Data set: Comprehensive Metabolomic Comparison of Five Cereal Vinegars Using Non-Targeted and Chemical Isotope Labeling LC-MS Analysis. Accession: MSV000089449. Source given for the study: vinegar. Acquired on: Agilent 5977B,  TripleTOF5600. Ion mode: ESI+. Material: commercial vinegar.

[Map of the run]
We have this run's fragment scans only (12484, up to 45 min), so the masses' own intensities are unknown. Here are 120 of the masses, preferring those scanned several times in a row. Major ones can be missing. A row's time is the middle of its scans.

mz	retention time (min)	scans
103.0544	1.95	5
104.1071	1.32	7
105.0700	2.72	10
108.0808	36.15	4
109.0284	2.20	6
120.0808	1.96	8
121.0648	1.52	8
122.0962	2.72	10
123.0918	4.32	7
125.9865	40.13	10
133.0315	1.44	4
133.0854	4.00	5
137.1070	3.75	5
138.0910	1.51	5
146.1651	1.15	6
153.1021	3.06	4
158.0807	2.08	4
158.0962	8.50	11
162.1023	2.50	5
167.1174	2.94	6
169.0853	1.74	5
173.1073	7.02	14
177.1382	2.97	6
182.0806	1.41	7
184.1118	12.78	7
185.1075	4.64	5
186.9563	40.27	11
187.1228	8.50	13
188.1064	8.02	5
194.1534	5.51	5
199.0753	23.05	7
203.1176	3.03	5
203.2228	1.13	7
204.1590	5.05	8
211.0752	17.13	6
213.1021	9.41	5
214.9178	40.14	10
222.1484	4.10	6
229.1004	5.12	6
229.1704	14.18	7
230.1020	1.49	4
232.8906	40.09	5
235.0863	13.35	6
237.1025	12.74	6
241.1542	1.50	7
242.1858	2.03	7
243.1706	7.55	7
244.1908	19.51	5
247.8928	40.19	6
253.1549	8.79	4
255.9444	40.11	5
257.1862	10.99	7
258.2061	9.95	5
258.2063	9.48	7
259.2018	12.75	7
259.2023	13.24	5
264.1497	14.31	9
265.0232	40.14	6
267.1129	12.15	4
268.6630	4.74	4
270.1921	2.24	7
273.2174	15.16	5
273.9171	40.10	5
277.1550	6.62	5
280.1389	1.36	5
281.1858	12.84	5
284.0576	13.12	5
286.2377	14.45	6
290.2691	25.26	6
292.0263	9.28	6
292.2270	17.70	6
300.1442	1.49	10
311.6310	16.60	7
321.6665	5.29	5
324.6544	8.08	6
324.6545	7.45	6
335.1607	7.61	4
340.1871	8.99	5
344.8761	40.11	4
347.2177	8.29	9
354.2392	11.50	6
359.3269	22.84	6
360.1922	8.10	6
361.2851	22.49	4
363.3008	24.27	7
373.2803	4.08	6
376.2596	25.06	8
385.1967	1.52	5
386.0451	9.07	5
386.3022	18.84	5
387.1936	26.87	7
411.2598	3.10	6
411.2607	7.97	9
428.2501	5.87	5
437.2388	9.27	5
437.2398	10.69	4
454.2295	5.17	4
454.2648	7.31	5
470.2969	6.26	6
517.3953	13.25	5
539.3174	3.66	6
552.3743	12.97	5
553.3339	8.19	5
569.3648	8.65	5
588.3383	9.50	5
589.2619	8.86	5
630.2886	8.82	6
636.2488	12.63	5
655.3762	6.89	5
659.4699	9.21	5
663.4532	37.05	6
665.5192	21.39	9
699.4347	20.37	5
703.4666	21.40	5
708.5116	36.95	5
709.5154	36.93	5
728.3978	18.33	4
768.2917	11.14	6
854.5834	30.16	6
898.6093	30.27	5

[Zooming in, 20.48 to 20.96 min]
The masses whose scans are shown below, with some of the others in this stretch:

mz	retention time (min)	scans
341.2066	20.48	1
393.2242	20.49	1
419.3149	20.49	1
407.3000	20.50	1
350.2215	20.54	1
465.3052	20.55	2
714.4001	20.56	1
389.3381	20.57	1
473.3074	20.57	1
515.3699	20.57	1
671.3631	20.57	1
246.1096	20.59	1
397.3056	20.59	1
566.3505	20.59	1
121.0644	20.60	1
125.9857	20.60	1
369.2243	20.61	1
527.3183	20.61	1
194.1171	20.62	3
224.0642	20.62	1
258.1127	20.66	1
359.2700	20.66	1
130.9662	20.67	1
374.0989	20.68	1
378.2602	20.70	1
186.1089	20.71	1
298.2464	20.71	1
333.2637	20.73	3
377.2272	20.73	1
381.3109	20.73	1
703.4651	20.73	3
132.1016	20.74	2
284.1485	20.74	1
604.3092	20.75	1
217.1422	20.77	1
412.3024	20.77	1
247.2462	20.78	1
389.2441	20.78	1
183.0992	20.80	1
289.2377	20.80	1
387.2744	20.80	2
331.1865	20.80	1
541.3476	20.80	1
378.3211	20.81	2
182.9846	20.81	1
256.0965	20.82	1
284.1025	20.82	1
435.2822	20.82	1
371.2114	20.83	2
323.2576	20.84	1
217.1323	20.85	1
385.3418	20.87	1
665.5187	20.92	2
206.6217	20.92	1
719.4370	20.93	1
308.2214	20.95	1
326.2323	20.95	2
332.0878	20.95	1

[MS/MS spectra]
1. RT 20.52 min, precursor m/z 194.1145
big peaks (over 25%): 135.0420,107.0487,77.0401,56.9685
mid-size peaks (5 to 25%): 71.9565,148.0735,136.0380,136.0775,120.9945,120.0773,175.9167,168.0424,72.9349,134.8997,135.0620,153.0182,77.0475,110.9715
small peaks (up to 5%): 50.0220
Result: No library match. No formula scored well. Losses from the precursor: C2H6O to 148.0735, C3H9N to 135.0420.

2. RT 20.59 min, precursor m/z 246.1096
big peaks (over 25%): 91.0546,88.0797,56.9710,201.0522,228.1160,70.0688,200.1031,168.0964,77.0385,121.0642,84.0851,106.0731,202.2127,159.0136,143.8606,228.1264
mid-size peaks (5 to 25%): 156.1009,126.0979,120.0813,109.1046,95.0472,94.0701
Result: Ion formula C12H17NNaO3+; adduct and structure open. Another ion of the same compound would help confirm this.

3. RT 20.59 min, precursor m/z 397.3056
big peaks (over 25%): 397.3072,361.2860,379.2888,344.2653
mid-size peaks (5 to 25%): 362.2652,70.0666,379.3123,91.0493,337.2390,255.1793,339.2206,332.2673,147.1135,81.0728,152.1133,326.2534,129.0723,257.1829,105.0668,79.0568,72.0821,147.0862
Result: Best ion formula, uncertain: C22H41N2O4+.

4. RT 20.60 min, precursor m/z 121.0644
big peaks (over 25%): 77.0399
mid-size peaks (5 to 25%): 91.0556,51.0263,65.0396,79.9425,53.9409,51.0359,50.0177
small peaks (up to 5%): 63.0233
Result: Best ion formula, uncertain: C8H9O+. This spectrum alone may not be enough to confirm it.

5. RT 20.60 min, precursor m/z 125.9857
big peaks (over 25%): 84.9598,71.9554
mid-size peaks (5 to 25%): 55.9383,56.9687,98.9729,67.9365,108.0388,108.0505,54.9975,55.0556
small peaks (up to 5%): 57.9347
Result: Reads as inorganic or metal-containing ion. (p = 0.80)

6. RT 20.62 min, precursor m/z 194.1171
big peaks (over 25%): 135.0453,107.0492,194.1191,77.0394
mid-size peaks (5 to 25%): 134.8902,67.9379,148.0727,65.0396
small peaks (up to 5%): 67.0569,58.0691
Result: Ion formula C11H16NO2+; adduct and structure open. (p = 1.00).
Assigned peaks: m/z 194.1191 C11H16NO2+ precursor; m/z 135.0453 C8H7O2+ loss of C3H9N; m/z 107.0492 C7H7O+ loss of C4H9NO; m/z 77.0394 C6H5+; m/z 65.0396 C5H5+

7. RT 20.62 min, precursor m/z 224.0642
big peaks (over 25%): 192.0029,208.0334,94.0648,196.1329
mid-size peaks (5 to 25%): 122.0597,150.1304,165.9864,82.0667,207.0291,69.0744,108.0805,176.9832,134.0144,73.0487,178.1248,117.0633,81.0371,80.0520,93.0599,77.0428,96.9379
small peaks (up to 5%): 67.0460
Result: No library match. No formula scored well.

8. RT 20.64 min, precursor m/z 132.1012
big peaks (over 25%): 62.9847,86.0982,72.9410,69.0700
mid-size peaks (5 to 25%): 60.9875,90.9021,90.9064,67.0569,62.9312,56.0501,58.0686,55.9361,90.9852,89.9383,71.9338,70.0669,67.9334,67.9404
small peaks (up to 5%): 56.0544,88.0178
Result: Ion formula C6H14NO2+; adduct and structure open. Much of the strong signal is not assigned to this ion.

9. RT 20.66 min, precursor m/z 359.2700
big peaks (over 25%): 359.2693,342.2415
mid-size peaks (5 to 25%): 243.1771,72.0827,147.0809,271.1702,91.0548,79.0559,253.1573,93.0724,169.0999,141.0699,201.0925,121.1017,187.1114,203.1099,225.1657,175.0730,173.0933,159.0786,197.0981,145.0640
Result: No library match. Tentative formulas, best first: C22H35N2O2+ 0.82. The first would be C22H34N2O2 as [M+H]+. Under C22H35N2O2+: fragment formulas: 342.2415 C22H32NO2+, 271.1702 C18H23O2+, 201.0925 C13H13O2+, 187.1114 C13H15O+, 169.0999 C13H13+, 147.0809 C10H11O+, 145.0640 C10H9O+, 141.0699 C11H9+, 121.1017 C9H13+, 91.0548 C7H7+.

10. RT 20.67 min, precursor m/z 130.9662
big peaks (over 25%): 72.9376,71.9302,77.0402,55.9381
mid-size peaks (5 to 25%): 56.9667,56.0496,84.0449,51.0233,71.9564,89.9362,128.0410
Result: Reads as inorganic or metal-containing ion. (p = 0.80)

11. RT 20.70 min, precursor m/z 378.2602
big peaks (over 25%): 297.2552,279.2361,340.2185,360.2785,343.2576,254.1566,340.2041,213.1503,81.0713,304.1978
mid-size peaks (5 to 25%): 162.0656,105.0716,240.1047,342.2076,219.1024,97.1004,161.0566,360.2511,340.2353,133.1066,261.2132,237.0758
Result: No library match. No formula scored well. Losses from the precursor: H2O to 360.2511. Small ions: 97.1004 C7H13+.

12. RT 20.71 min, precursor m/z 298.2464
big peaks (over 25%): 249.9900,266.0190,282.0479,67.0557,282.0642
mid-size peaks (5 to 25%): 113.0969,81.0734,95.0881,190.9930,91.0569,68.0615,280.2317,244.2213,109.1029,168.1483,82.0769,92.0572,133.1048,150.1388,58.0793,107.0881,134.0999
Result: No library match. No formula scored well.

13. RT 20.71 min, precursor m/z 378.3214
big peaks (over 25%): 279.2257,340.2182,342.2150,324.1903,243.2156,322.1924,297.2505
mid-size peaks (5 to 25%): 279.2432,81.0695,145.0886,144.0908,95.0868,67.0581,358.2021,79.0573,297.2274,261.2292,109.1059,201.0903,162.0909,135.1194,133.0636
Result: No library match. No formula scored well. Small ions: 95.0868 C7H11+, 81.0695 C6H9+.

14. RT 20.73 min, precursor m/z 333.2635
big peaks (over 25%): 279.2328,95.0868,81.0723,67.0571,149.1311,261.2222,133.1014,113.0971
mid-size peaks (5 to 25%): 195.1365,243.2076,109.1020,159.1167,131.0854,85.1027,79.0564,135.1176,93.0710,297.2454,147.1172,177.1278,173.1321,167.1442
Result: Likely formula C18H36O5 ([M+H]+, ion C18H37O5+). (p = 0.97).
Chance of each structure for C18H36O5 [M+H]+: CCCCCC(O)C(O)CC(O)CCCCCCCCC(=O)O (in silico) (0.05); 9,10,13-trihydroxystearic acid, CCCCCC(O)CCC(O)C(O)CCCCCCCC(=O)O (0.04); 9,12,13-trihydroxyoctadecanoic acid, CCCCCC(O)C(O)CCC(O)CCCCCCCC(=O)O (in silico) (0.03); something else (0.88)
Assigned peaks: m/z 279.2328 C18H31O2+ loss of 3 H2O; m/z 261.2222 C18H29O+; m/z 177.1278 C12H17O+; m/z 173.1321 C13H17+; m/z 167.1442 C11H19O+; m/z 159.1167 C12H15+; m/z 147.1172 C11H15+; m/z 135.1176 C10H15+; m/z 133.1014 C10H13+; m/z 131.0854 C10H11+; m/z 113.0971 C7H13O+; m/z 109.1020 C8H13+; m/z 95.0868 C7H11+; m/z 93.0710 C7H9+

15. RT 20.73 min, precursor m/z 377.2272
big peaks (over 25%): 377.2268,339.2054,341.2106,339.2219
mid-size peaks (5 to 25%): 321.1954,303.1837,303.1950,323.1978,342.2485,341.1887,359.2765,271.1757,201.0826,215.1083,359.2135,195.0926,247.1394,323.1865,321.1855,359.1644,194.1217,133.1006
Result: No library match. No formula scored well. Losses from the precursor: 3 H2O to 323.1978.

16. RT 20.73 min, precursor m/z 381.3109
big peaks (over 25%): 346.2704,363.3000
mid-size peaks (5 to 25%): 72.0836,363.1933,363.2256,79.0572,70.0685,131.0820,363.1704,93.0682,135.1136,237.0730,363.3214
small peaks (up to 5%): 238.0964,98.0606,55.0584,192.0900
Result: Best ion formula, uncertain: C22H41N2O3+. This spectrum alone may not be enough to confirm it.

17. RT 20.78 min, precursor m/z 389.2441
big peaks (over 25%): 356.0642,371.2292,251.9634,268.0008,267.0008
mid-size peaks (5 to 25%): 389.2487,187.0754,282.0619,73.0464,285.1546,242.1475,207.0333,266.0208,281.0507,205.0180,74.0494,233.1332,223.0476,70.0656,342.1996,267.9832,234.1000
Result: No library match. No formula scored well. Small ions: 70.0656 C4H8N+.

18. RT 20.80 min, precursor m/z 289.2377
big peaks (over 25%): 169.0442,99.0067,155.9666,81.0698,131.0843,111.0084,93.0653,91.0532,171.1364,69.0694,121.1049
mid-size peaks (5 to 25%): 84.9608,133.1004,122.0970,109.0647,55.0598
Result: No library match. No formula scored well. Small ions: 122.0970 C8H12N+, 81.0698 C6H9+, 69.0694 C5H9+.

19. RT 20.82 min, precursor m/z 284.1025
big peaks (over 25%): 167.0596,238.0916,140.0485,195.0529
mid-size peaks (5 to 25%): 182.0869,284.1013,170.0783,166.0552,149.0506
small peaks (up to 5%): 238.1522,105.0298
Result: [M+H]+ of C15H13N3O3; best candidate, uncertain: 2-(9H-pyrido[3,4-b]indole-3-carbonylamino)propanoic acid, CC(NC(=O)c1cc2c(cn1)[nH]c1ccccc12)C(=O)O. This scan alone may not settle the call. (p = 0.57).
Chance of each structure for C15H13N3O3 [M+H]+: 2-(9H-pyrido[3,4-b]indole-3-carbonylamino)propanoic acid, CC(NC(=O)c1cc2c(cn1)[nH]c1ccccc12)C(=O)O (0.57); CC(NC(=O)c1nccc2c1[nH]c1ccccc12)C(=O)O (in silico) (0.04); something else (0.39)
Assigned peaks: m/z 284.1013 C15H14N3O3+ precursor; m/z 167.0596 C11H7N2+; m/z 140.0485 C10H6N+

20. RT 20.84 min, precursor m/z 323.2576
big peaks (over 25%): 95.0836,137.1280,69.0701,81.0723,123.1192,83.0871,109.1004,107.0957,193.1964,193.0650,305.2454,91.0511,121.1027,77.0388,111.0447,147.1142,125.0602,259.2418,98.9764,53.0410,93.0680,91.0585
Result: Ion formula C20H35O3+; adduct and structure open. Much of the strong signal is not assigned to this ion.

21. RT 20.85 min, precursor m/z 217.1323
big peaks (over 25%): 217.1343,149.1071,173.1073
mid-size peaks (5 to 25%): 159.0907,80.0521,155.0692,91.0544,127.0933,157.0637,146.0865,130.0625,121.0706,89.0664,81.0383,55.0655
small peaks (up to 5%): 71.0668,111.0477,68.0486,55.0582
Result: Best ion formula, uncertain: C13H17N2O+. This scan alone may not settle the call. (p = 0.80).
Chance of each structure for C13H16N2O [M+H]+: Dianicline, c1cnc2c(c1)OC1CCN3CCC1(C2)C3 (0.06); CC(=C1CC(C)(C)C(C=O)=N1)c1ccc[nH]1 (0.03); Efaroxan, CCC1(C2=NCCN2)Cc2ccccc2O1 (0.03); something else (0.88)
Assigned peaks: m/z 217.1343 C13H17N2O+ precursor; m/z 173.1073 C11H13N2+ loss of C2H4O; m/z 159.0907 C10H11N2+ loss of C3H6O; m/z 157.0637 C11H9O+ loss of C2H8N2; m/z 149.1071 C9H13N2+ loss of C4H4O; m/z 91.0544 C7H7+; m/z 68.0486 C4H6N+

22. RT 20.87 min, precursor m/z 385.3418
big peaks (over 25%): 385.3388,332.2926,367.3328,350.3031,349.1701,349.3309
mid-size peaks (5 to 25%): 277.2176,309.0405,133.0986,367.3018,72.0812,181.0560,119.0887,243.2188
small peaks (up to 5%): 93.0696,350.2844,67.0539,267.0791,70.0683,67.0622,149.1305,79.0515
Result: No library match. Tentative formulas, best first: C22H45N2O3+ 0.86. The first would be C22H44N2O3 as [M+H]+. Under C22H45N2O3+: assigned product ions: 367.3328 C22H43N2O2+, 350.3031 C22H40NO2+, 332.2926 C22H38NO+, 93.0696 C7H9+, 72.0812 C4H10N+, 67.0539 C5H7+. Losses from the precursor: H2O to 367.3328, H2O + NH3 to 350.3031.

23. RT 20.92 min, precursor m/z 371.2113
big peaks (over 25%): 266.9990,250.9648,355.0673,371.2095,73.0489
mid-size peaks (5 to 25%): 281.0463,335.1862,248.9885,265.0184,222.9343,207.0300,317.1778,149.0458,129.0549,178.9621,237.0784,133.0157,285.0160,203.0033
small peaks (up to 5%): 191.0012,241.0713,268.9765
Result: Reads as siloxane background ion. (p = 0.95)

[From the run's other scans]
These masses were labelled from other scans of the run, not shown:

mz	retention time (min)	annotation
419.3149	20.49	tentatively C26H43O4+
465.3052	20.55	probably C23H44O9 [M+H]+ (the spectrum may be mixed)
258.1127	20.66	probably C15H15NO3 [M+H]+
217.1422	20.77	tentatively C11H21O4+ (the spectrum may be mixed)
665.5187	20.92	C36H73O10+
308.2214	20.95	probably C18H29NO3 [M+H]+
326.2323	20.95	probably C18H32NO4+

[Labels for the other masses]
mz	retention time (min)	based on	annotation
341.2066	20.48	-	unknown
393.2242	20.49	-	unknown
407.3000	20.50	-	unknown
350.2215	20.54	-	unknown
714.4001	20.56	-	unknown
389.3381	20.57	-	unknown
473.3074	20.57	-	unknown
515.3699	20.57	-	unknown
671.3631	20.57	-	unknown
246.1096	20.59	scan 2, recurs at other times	probably C12H17NNaO3+ (perhaps background, or a peak's tail)
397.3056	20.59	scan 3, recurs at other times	tentatively C22H41N2O4+ (perhaps background, or a peak's tail)
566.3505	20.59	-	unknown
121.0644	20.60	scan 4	tentatively C8H9O+
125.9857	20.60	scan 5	probably an inorganic or metal-containing ion
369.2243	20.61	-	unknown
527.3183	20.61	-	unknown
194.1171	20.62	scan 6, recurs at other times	C11H16NO2+ (perhaps background, or a peak's tail)
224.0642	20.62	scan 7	unknown
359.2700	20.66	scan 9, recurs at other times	unknown (perhaps background, or a peak's tail)
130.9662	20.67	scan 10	probably an inorganic or metal-containing ion
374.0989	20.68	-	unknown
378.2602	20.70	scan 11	unknown
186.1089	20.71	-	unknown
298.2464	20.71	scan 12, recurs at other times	unknown (perhaps background, or a peak's tail)
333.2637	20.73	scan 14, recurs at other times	probably C18H36O5 [M+H]+ (perhaps background, or a peak's tail)
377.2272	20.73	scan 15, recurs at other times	unknown (perhaps background, or a peak's tail)
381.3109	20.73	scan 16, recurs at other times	tentatively C22H41N2O3+ (perhaps background, or a peak's tail)
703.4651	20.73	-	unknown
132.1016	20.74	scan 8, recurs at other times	probably C6H14NO2+ (the spectrum may be mixed) (perhaps background, or a peak's tail)
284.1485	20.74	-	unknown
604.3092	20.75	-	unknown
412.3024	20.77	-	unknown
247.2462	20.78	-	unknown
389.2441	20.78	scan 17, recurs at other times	unknown (perhaps background, or a peak's tail)
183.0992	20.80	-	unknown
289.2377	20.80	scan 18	unknown
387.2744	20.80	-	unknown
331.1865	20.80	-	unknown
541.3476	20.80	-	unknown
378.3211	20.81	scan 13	unknown
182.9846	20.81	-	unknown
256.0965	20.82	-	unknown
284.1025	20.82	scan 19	tentatively 2-(9H-pyrido[3,4-b]indole-3-carbonylamino)propanoic acid, C15H13N3O3 [M+H]+
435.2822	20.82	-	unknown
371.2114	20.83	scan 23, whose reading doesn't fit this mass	unknown
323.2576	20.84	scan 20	probably C20H35O3+ (the spectrum may be mixed)
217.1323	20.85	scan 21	tentatively C13H17N2O+
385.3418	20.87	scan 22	unknown
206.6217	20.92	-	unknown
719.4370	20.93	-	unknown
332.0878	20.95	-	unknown